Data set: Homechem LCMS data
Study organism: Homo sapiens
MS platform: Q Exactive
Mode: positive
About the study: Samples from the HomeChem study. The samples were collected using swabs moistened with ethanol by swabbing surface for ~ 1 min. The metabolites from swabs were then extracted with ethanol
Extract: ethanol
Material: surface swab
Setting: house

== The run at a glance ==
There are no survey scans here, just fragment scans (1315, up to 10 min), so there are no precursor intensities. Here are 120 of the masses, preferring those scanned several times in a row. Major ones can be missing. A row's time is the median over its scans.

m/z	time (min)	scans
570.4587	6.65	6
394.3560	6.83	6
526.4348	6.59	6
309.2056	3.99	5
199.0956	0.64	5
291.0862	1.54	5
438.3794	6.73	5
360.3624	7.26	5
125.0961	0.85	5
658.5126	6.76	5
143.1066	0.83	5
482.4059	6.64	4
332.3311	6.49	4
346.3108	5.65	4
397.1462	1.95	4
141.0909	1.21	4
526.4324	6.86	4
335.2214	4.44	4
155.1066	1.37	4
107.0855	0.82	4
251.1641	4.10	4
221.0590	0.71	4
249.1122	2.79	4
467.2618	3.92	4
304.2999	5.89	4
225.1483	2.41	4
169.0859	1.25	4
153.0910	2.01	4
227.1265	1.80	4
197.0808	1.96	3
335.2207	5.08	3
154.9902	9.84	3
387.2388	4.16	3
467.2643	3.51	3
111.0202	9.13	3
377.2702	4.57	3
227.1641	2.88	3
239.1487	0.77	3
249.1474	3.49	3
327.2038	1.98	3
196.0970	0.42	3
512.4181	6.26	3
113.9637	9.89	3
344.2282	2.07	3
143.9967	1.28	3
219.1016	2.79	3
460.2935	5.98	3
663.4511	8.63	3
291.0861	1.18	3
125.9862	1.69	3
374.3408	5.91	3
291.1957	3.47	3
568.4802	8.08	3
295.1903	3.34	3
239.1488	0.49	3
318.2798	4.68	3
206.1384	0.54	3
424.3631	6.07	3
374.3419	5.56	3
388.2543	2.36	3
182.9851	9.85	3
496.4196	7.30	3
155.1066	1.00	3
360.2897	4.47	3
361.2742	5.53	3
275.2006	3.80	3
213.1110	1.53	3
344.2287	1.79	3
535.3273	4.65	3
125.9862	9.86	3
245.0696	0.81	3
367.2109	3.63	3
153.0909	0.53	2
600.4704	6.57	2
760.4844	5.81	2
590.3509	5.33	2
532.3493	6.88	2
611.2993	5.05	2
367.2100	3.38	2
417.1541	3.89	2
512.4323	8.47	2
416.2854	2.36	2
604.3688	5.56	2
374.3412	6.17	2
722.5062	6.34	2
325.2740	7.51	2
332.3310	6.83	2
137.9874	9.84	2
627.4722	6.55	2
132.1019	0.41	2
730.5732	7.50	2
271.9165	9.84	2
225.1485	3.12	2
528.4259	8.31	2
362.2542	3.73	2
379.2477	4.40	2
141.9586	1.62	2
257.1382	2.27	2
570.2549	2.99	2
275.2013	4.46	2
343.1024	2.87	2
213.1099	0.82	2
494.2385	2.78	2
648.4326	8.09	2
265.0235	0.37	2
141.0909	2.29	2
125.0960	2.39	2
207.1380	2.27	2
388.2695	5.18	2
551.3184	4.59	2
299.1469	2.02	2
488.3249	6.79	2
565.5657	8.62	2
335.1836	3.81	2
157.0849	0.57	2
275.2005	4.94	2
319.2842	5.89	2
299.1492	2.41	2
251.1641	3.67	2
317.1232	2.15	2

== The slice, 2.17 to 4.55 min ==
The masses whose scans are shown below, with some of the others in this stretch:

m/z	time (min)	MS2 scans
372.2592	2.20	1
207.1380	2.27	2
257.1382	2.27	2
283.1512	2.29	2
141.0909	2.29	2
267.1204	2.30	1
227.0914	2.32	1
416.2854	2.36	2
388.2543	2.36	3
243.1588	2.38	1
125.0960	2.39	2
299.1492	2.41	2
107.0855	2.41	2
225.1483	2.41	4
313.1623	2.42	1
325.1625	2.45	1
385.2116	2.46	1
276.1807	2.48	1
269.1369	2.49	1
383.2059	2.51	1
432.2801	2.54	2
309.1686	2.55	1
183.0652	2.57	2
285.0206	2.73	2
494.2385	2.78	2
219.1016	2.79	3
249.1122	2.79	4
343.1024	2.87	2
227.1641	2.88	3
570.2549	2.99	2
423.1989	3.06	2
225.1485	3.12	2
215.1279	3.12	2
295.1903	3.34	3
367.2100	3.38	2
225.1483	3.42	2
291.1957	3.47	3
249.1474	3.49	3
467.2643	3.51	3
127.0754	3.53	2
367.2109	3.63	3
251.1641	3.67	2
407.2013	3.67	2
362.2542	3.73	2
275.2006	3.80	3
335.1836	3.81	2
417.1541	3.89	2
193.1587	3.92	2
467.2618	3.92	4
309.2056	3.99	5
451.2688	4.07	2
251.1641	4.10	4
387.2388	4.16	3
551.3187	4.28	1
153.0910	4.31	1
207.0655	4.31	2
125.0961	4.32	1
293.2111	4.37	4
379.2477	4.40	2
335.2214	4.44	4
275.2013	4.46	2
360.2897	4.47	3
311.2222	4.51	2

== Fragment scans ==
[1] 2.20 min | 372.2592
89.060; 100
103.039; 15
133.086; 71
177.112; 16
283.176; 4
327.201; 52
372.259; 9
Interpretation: Ion C16H38NO8+, likely [M+NH4]+ of C16H34O8; structure open. Confidence 0.87. Likely class: Organooxygen compounds.
Peaks:
372.259 precursor
327.201 C14H31O8+ loss of C2H7N
283.176 C12H27O7+ loss of C4H11NO
177.112 C8H17O4+
133.086 C6H13O3+
103.039 C4H7O3+
89.060 C4H9O2+

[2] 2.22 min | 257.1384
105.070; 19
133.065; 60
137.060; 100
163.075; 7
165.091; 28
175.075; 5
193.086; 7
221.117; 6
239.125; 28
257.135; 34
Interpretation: Tentatively 2-[4-(3-Hydroxypropyl)-2-methoxyphenoxy]-1,3-propanediol, COc1cc(CCCO)ccc1OC(CO)CO (C13H20O5, [M+H]+). Confidence 0.65. Likely class: Phenol ethers.
Peaks:
221.117 C13H17O3+ loss of 2 H2O
193.086 C11H13O3+
175.075 C11H11O2+
165.091 C10H13O2+ loss of C3H8O3
163.075 C10H11O2+
137.060 C8H9O2+ loss of C5H12O3
133.065 C9H9O+
105.070 C8H9+ loss of C5H12O5
Chance of each structure for C13H20O5 [M+H]+:
2-[4-(3-Hydroxypropyl)-2-methoxyphenoxy]-1,3-propanediol, COc1cc(CCCO)ccc1OC(CO)CO (65%)
not listed (35%)

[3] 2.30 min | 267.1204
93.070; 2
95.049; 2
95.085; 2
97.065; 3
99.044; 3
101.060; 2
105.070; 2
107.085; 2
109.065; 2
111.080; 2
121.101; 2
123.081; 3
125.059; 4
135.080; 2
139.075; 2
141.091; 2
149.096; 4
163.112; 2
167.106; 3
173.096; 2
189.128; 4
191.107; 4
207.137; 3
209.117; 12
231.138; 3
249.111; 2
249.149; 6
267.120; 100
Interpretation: Ion C12H20NaO5+, likely [M+Na]+ of C12H20O5; structure open. Confidence 0.87.
Peaks:
267.120 precursor
249.111 C12H18NaO4+ loss of H2O
209.117 C12H17O3+
191.107 C12H15O2+
173.096 C12H13O+
167.106 C10H15O2+ loss of C2H5NaO3
163.112 C11H15O+
149.096 C10H13O+
141.091 C8H13O2+ loss of C4H7NaO3
139.075 C8H11O2+ loss of C4H9NaO3
135.080 C9H11O+
125.059 C7H9O2+ loss of C5H11NaO3
123.081 C8H11O+ loss of C4H9NaO4
121.101 C9H13+ loss of C3H7NaO5
111.080 C7H11O+ loss of C5H9NaO4
109.065 C7H9O+ loss of C5H11NaO4
107.085 C8H11+ loss of C4H9NaO5
105.070 C8H9+
101.060 C5H9O2+ loss of C7H11NaO3
99.044 C5H7O2+ loss of C7H13NaO3
97.065 C6H9O+ loss of C6H11NaO4
95.085 C7H11+ loss of C5H9NaO5
95.049 C6H7O+ loss of C6H13NaO4
93.070 C7H9+ loss of C5H11NaO5

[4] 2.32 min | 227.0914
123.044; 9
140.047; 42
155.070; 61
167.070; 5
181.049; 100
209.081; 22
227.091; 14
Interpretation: Tentatively COc1cc(C(=O)CCO)cc(OC)c1O or a related isomer (C11H14O5, [M+H]+). Confidence 0.50. Likely class: Organooxygen compounds.
Peaks:
227.091 precursor
209.081 C11H13O4+ loss of H2O
181.049 C9H9O4+ loss of C2H6O
167.070 C9H11O3+ loss of C2H4O2
155.070 C8H11O3+ loss of C3H4O2
140.047 C7H8O3+•
123.044 C7H7O2+ loss of C4H8O3
Chance of each structure for C11H14O5 [M+H]+:
COc1cc(C(=O)CCO)cc(OC)c1O (40%)
not listed (60%)

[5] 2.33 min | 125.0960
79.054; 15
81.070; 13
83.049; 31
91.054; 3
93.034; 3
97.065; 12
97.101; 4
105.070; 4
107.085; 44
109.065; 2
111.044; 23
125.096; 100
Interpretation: Ion C8H13O+, likely [M+H]+ of C8H12O; structure open. Confidence 0.79. Likely class: Organooxygen compounds.
Peaks:
125.096 precursor
109.065 C7H9O+ loss of CH4
107.085 C8H11+ loss of H2O
97.101 C7H13+ loss of CO
97.065 C6H9O+ loss of C2H4
91.054 C7H7+
83.049 C5H7O+ loss of C3H6
81.070 C6H9+ loss of C2H4O
79.054 C6H7+ loss of C2H6O
Chance of each structure for C8H12O [M+H]+:
2,4-dimethylcyclohex-2-en-1-one, CC1=CC(C)CCC1=O (6%)
3,4-dimethylcyclohex-2-en-1-one, CC1=CC(=O)CCC1C (6%)
1-(5-methylcyclopenten-1-yl)ethanone, CC(=O)C1=CCCC1C (3%)
2,3-Dimethyl-2-cyclohexen-1-one, CC1=C(C)C(=O)CCC1 (3%)
not listed (82%)

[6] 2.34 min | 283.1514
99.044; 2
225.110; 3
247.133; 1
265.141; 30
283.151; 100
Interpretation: Ion C13H24NaO5+, likely [M+Na]+ of C13H24O5; structure open. Confidence 0.81.
Peaks:
283.151 precursor
265.141 C13H22NaO4+ loss of H2O
225.110 C10H18NaO4+ loss of C3H6O
99.044 C5H7O2+ loss of C8H17NaO3

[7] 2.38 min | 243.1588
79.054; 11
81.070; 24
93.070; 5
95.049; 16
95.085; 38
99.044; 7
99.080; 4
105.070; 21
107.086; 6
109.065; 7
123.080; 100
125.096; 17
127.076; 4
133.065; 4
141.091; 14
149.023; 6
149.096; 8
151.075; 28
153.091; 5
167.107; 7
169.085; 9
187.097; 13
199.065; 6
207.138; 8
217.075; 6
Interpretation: Ion C13H23O4+, likely [M+H]+ of C13H22O4; structure open. Confidence 0.88.
Peaks:
207.138 C13H19O2+ loss of 2 H2O
187.097 C9H15O4+ loss of C4H8
169.085 C9H13O3+ loss of C4H10O
167.107 C10H15O2+ loss of C3H8O2
153.091 C9H13O2+ loss of C4H10O2
149.096 C10H13O+
141.091 C8H13O2+ loss of C5H10O2
133.065 C9H9O+
127.076 C7H11O2+ loss of C6H12O2
125.096 C8H13O+ loss of C5H10O3
123.080 C8H11O+ loss of C5H12O3
109.065 C7H9O+ loss of C6H14O3
107.086 C8H11+ loss of C5H12O4
105.070 C8H9+
99.080 C6H11O+ loss of C7H12O3
99.044 C5H7O2+ loss of C8H16O2
95.085 C7H11+ loss of C6H12O4
95.049 C6H7O+ loss of C7H16O3
93.070 C7H9+ loss of C6H14O4
81.070 C6H9+ loss of C7H14O4
79.054 C6H7+ loss of C7H16O4

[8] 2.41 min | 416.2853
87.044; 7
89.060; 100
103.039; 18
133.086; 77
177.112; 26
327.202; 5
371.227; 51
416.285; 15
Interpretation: Ion C18H42NO9+, likely [M+NH4]+ of C18H38O9; structure open. Confidence 0.83. Likely class: Organooxygen compounds.
Peaks:
416.285 precursor
371.227 C16H35O9+ loss of C2H7N
327.202 C14H31O8+ loss of C4H11NO
177.112 C8H17O4+
133.086 C6H13O3+
103.039 C4H7O3+
89.060 C4H9O2+
87.044 C4H7O2+
Chance of each structure for C18H38O9 [M+NH4]+:
3,6,9,12,15,18,21,24-octaoxahexacosan-1-ol, CCOCCOCCOCCOCCOCCOCCOCCOCCO (41%)
not listed (59%)

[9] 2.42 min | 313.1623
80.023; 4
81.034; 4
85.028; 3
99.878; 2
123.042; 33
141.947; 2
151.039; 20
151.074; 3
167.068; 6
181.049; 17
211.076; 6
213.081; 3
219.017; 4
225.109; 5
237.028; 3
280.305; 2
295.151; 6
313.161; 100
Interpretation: Ion C14H26NaO6+, likely [M+Na]+ of C14H26O6; structure open. Confidence 0.78.
Peaks:
313.161 precursor
295.151 C14H24NaO5+ loss of H2O
167.068 C7H12NaO3+ loss of C7H14O3
151.074 C9H11O2+
151.039 C8H7O3+
123.042 C5H8NaO2+ loss of C9H18O4
85.028 C4H5O2+
81.034 C5H5O+

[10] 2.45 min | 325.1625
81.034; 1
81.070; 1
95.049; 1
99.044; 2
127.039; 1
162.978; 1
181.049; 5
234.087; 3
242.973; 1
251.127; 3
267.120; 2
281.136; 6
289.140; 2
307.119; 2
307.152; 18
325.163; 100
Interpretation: Ion C15H26NaO6+, likely [M+Na]+ of C15H26O6; structure open. Confidence 0.72.
Peaks:
325.163 precursor
307.152 C15H24NaO5+ loss of H2O
281.136 C13H22NaO5+ loss of C2H4O
267.120 C12H20NaO5+ loss of C3H6O
251.127 C14H19O4+
127.039 C6H7O3+ loss of C9H19NaO3
99.044 C5H7O2+
95.049 C6H7O+
81.070 C6H9+
81.034 C5H5O+

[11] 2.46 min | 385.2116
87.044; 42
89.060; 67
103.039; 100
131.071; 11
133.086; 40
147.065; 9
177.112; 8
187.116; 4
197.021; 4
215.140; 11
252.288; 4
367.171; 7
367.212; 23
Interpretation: Small ions: 147.065 C6H11O4+, 133.086 C6H13O3+, 131.071 C6H11O3+, 103.039 C4H7O3+, 89.060 C4H9O2+, 87.044 C4H7O2+. Possible markers: 133.086 (polyethylene glycol unit), 89.060 (polyethylene glycol unit). Tentative formulas, best first: C18H35NaO5P+, score 0.17.

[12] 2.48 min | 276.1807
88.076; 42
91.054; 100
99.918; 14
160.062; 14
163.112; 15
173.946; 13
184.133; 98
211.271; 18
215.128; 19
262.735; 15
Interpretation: Best ion formula, uncertain: C13H26NO5+. This scan alone may not settle the call. Confidence 0.69.
Peaks:
215.128 C11H19O4+ loss of C2H7NO
184.133 C10H18NO2+ loss of C3H8O3
163.112 C11H15O+
91.054 C7H7+
88.076 C4H10NO+ loss of C9H16O4

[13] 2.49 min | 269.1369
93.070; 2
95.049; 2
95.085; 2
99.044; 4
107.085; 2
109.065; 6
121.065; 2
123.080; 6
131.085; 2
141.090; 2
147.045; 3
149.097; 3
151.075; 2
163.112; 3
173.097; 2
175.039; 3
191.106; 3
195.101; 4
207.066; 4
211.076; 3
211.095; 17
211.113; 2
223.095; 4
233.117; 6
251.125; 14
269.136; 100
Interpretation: Best ion formula, uncertain: C12H22NaO5+. Confidence 0.63.
Peaks:
269.136 precursor
251.125 C12H20NaO4+ loss of H2O
223.095 C10H16NaO4+ loss of C2H6O
211.095 C9H16NaO4+ loss of C3H6O
195.101 C11H15O3+
191.106 C12H15O2+
163.112 C11H15O+
151.075 C9H11O2+
149.097 C10H13O+
141.090 C8H13O2+ loss of C4H9NaO3
131.085 C10H11+
123.080 C8H11O+
121.065 C8H9O+
109.065 C7H9O+
107.085 C8H11+
99.044 C5H7O2+ loss of C7H15NaO3
95.085 C7H11+ loss of C5H11NaO5
95.049 C6H7O+
93.070 C7H9+

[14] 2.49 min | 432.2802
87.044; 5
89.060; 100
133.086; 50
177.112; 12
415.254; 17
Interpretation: Likely Nonaethylene glycol, OCCOCCOCCOCCOCCOCCOCCOCCOCCO (C18H38O10, [M+NH4]+). Confidence 0.88. Likely class: Organooxygen compounds.
Peaks:
415.254 C18H39O10+ loss of NH3
177.112 C8H17O4+ (piece *CCOCCOCCOCCO)
133.086 C6H13O3+ (piece *CCOCCOCCO)
89.060 C4H9O2+ (piece *CCOCCO)
87.044 C4H7O2+
Chance of each structure for C18H38O10 [M+NH4]+:
Nonaethylene glycol, OCCOCCOCCOCCOCCOCCOCCOCCOCCO (88%)
not listed (12%)

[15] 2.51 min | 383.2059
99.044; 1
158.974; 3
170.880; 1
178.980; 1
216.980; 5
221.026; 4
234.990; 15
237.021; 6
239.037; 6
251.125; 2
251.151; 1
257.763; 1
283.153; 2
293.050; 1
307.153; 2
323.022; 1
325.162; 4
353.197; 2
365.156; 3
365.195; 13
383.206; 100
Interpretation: Ion C18H32NaO7+, likely [M+Na]+ of C18H32O7; structure open.

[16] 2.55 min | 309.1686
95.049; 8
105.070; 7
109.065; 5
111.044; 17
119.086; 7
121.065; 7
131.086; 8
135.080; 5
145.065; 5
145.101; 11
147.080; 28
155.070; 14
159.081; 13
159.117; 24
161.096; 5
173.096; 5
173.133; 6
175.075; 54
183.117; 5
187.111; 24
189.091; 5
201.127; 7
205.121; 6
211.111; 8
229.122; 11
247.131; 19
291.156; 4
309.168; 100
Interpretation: Ion C17H25O5+, likely [M+H]+ of C17H24O5; structure open. Confidence 0.81.
Peaks:
309.168 precursor
229.122 C15H17O2+
211.111 C15H15O+
205.121 C13H17O2+ loss of C4H8O3
201.127 C14H17O+ loss of C3H8O4
189.091 C12H13O2+ loss of C5H12O3
187.111 C13H15O+ loss of C4H10O4
183.117 C14H15+
175.075 C11H11O2+ loss of C6H14O3
173.133 C13H17+ loss of C4H8O5
173.096 C12H13O+ loss of C5H12O4
161.096 C11H13O+ loss of C6H12O4
159.117 C12H15+ loss of C5H10O5
159.081 C11H11O+ loss of C6H14O4
155.070 C8H11O3+ loss of C9H14O2
147.080 C10H11O+ loss of C7H14O4
145.101 C11H13+ loss of C6H12O5
145.065 C10H9O+ loss of C7H16O4
135.080 C9H11O+ loss of C8H14O4
131.086 C10H11+ loss of C7H14O5
121.065 C8H9O+ loss of C9H16O4
119.086 C9H11+ loss of C8H14O5
111.044 C6H7O2+ loss of C11H18O3
109.065 C7H9O+
105.070 C8H9+
95.049 C6H7O+

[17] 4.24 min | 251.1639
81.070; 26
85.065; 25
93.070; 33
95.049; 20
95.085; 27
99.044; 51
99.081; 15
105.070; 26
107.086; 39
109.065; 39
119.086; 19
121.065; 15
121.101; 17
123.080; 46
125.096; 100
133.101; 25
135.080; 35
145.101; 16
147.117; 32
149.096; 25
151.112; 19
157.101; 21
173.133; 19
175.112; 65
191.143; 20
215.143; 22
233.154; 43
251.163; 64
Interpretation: Ion C15H23O3+, likely [M+H]+ of C15H22O3; structure open. Confidence 0.79.
Peaks:
251.163 precursor
233.154 C15H21O2+ loss of H2O
215.143 C15H19O+ loss of 2 H2O
191.143 C13H19O+ loss of C2H4O2
175.112 C12H15O+ loss of C3H8O2
173.133 C13H17+ loss of C2H6O3
157.101 C12H13+
151.112 C10H15O+ loss of C5H8O2
149.096 C10H13O+ loss of C5H10O2
147.117 C11H15+ loss of C4H8O3
145.101 C11H13+ loss of C4H10O3
135.080 C9H11O+ loss of C6H12O2
133.101 C10H13+ loss of C5H10O3
125.096 C8H13O+ loss of C7H10O2
123.080 C8H11O+ loss of C7H12O2
121.101 C9H13+ loss of C6H10O3
121.065 C8H9O+ loss of C7H14O2
119.086 C9H11+ loss of C6H12O3
109.065 C7H9O+ loss of C8H14O2
107.086 C8H11+ loss of C7H12O3
105.070 C8H9+ loss of C7H14O3
99.081 C6H11O+ loss of C9H12O2
99.044 C5H7O2+ loss of C10H16O
95.085 C7H11+ loss of C8H12O3
95.049 C6H7O+ loss of C9H16O2
93.070 C7H9+ loss of C8H14O3
85.065 C5H9O+ loss of C10H14O2
81.070 C6H9+ loss of C9H14O3

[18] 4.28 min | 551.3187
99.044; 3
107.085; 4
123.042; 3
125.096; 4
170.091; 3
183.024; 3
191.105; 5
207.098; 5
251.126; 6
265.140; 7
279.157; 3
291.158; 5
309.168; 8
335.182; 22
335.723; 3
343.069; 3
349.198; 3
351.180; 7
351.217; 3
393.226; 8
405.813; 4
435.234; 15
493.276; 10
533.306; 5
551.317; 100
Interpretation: Ion C28H48NaO9+, likely [M+Na]+ of C28H48O9; structure open. Confidence 0.93.
Peaks:
551.317 precursor
493.276 C25H42NaO8+ loss of C3H6O
393.226 C22H33O6+
351.217 C20H31O5+
351.180 C19H27O6+
349.198 C18H30NaO5+
335.182 C17H28NaO5+
309.168 C15H26NaO5+
279.157 C14H24NaO4+
265.140 C13H22NaO4+
251.126 C12H20NaO4+
207.098 C10H16NaO3+
191.105 C10H16NaO2+
125.096 C8H13O+
123.042 C5H8NaO2+
107.085 C8H11+
99.044 C5H7O2+

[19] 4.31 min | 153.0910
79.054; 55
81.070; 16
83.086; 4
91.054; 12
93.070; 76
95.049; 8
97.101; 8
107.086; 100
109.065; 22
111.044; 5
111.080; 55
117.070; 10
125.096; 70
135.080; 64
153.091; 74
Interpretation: Composition C9H13O2+; not identified further. Confidence 1.00.
Peaks:
153.091 precursor
135.080 C9H11O+ loss of H2O
125.096 C8H13O+ loss of CO
117.070 C9H9+ loss of 2 H2O
111.080 C7H11O+ loss of C2H2O
111.044 C6H7O2+ loss of C3H6
109.065 C7H9O+ loss of C2H4O
107.086 C8H11+ loss of CH2O2
97.101 C7H13+ loss of C2O2
95.049 C6H7O+ loss of C3H6O
93.070 C7H9+ loss of C2H4O2
91.054 C7H7+ loss of C2H6O2
83.086 C6H11+ loss of C3H2O2
81.070 C6H9+ loss of C3H4O2
79.054 C6H7+ loss of C3H6O2

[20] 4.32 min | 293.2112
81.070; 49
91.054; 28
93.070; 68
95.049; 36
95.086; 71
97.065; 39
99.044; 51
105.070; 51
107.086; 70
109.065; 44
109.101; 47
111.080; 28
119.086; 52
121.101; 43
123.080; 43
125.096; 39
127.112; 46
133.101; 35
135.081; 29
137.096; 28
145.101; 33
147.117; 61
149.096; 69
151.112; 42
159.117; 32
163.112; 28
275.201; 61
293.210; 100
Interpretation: Composition C18H29O3+; not identified further. Confidence 1.00. Likely class: Fatty Acyls.
Peaks:
293.210 precursor
275.201 C18H27O2+ loss of H2O
163.112 C11H15O+ loss of C7H14O2
159.117 C12H15+ loss of C6H14O3
151.112 C10H15O+ loss of C8H14O2
149.096 C10H13O+ loss of C8H16O2
147.117 C11H15+ loss of C7H14O3
145.101 C11H13+ loss of C7H16O3
137.096 C9H13O+ loss of C9H16O2
135.081 C9H11O+ loss of C9H18O2
133.101 C10H13+ loss of C8H16O3
127.112 C8H15O+ loss of C10H14O2
125.096 C8H13O+ loss of C10H16O2
123.080 C8H11O+ loss of C10H18O2
121.101 C9H13+ loss of C9H16O3
119.086 C9H11+ loss of C9H18O3
111.080 C7H11O+ loss of C11H18O2
109.101 C8H13+ loss of C10H16O3
109.065 C7H9O+ loss of C11H20O2
107.086 C8H11+ loss of C10H18O3
105.070 C8H9+ loss of C10H20O3
99.044 C5H7O2+ loss of C13H22O
97.065 C6H9O+ loss of C12H20O2
95.086 C7H11+ loss of C11H18O3
95.049 C6H7O+ loss of C12H22O2
93.070 C7H9+
91.054 C7H7+
81.070 C6H9+

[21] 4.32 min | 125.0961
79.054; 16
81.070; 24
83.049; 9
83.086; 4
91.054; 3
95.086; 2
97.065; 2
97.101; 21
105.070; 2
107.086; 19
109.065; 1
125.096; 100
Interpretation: Composition C8H13O+; not identified further. May be an in-source fragment. Confidence 1.00.
Peaks:
125.096 precursor
109.065 C7H9O+ loss of CH4
107.086 C8H11+ loss of H2O
97.101 C7H13+ loss of CO
97.065 C6H9O+ loss of C2H4
95.086 C7H11+ loss of CH2O
91.054 C7H7+
83.086 C6H11+ loss of C2H2O
83.049 C5H7O+ loss of C3H6
81.070 C6H9+ loss of C2H4O
79.054 C6H7+ loss of C2H6O

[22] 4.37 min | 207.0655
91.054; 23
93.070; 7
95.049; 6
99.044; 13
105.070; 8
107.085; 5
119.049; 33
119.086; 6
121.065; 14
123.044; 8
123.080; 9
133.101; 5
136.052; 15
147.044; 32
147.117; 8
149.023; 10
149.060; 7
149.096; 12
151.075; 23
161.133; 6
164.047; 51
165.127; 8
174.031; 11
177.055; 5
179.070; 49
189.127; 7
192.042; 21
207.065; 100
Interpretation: Ion C11H11O4+, likely [M+H]+ of C11H10O4; structure open. Confidence 0.93.
Peaks:
207.065 precursor
192.042 C10H8O4+•
179.070 C10H11O3+ loss of CO
177.055 C10H9O3+ loss of CH2O
174.031 C10H6O3+•
164.047 C9H8O3+•
151.075 C9H11O2+ loss of C2O2
149.060 C9H9O2+ loss of C2H2O2
149.023 C8H5O3+ loss of C3H6O
147.044 C9H7O2+ loss of C2H4O2
136.052 C8H8O2+•
123.080 C8H11O+ loss of C3O3
123.044 C7H7O2+ loss of C4H4O2
121.065 C8H9O+ loss of C3H2O3
119.086 C9H11+ loss of C2O4
119.049 C8H7O+ loss of C3H4O3
107.085 C8H11+ loss of C3O4
105.070 C8H9+ loss of C3H2O4
99.044 C5H7O2+ loss of C6H4O2
95.049 C6H7O+ loss of C5H4O3
93.070 C7H9+ loss of C4H2O4
91.054 C7H7+ loss of C4H4O4

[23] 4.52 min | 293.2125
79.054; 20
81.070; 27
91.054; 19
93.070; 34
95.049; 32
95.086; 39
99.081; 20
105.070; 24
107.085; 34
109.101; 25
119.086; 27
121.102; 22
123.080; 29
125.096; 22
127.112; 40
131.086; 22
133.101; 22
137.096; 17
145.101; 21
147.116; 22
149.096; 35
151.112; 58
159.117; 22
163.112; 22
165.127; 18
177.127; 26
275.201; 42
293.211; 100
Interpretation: Composition C18H29O3+; not identified further. Confidence 1.00. Likely class: Fatty Acyls.
Peaks:
293.211 precursor
275.201 C18H27O2+ loss of H2O
177.127 C12H17O+ loss of C6H12O2
165.127 C11H17O+ loss of C7H12O2
163.112 C11H15O+ loss of C7H14O2
159.117 C12H15+ loss of C6H14O3
151.112 C10H15O+ loss of C8H14O2
149.096 C10H13O+ loss of C8H16O2
147.116 C11H15+ loss of C7H14O3
145.101 C11H13+ loss of C7H16O3
137.096 C9H13O+ loss of C9H16O2
133.101 C10H13+ loss of C8H16O3
131.086 C10H11+ loss of C8H18O3
127.112 C8H15O+ loss of C10H14O2
125.096 C8H13O+ loss of C10H16O2
123.080 C8H11O+ loss of C10H18O2
121.102 C9H13+ loss of C9H16O3
119.086 C9H11+ loss of C9H18O3
109.101 C8H13+ loss of C10H16O3
107.085 C8H11+ loss of C10H18O3
105.070 C8H9+ loss of C10H20O3
99.081 C6H11O+ loss of C12H18O2
95.086 C7H11+ loss of C11H18O3
95.049 C6H7O+ loss of C12H22O2
93.070 C7H9+
91.054 C7H7+
81.070 C6H9+
79.054 C6H7+

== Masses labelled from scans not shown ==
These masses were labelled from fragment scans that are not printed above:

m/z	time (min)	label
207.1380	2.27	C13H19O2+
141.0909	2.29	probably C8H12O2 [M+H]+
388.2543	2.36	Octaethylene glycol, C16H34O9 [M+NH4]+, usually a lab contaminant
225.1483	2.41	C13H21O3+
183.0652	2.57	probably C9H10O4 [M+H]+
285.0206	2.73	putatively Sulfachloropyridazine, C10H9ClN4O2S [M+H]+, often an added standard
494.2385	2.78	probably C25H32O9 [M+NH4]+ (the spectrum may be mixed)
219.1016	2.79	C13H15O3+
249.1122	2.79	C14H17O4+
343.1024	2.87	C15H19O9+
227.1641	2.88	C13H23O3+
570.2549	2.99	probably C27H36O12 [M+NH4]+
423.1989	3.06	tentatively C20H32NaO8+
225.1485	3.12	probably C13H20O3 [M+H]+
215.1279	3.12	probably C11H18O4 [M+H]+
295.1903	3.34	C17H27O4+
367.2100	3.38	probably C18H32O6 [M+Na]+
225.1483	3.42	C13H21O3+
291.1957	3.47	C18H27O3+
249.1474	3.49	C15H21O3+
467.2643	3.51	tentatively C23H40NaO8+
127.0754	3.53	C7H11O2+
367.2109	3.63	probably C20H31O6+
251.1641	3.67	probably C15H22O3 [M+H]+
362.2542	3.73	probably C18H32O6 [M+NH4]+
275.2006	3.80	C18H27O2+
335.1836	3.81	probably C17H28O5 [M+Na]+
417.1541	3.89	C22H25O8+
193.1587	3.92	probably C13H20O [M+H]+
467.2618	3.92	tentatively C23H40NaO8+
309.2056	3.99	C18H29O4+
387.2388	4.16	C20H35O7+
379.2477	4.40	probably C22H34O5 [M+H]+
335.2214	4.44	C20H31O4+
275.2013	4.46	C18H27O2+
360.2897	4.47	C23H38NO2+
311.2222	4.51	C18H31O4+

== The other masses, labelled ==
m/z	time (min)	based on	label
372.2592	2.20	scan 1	probably C16H34O8 [M+NH4]+
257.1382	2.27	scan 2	tentatively 2-[4-(3-Hydroxypropyl)-2-methoxyphenoxy]-1,3-propanediol, C13H20O5 [M+H]+
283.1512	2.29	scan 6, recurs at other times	probably C13H24O5 [M+Na]+ (perhaps background, or a peak's tail)
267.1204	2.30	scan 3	probably C12H20O5 [M+Na]+
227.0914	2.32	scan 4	tentatively COc1cc(C(=O)CCO)cc(OC)c1O or an isomer, C11H14O5 [M+H]+
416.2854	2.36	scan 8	probably C18H38O9 [M+NH4]+
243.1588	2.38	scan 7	probably C13H22O4 [M+H]+
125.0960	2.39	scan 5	probably C8H12O [M+H]+
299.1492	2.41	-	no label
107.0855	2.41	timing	probably [M+H-H2O]+ of the molecule that gives 125.0960 (C8H12O)
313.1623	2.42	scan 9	probably C14H26O6 [M+Na]+
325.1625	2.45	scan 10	probably C15H26O6 [M+Na]+
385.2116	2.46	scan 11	no label
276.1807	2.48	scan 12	tentatively C13H26NO5+
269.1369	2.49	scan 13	tentatively C12H22NaO5+
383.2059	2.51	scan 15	probably C18H32O7 [M+Na]+
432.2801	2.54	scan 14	likely Nonaethylene glycol, C18H38O10 [M+NH4]+, usually a lab contaminant
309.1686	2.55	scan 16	probably C17H24O5 [M+H]+
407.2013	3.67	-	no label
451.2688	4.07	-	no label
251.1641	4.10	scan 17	probably C15H22O3 [M+H]+
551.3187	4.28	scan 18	probably C28H48O9 [M+Na]+
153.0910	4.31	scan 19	C9H13O2+
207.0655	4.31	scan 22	probably C11H10O4 [M+H]+
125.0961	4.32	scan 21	C8H13O+
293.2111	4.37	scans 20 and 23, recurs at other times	C18H29O3+ (perhaps background, or a peak's tail)

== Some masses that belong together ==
- At 2.39 min, 2 masses probably come from one molecule, C8H12O: 125.0960 [M+H]+ and 107.0855 [M+H-H2O]+.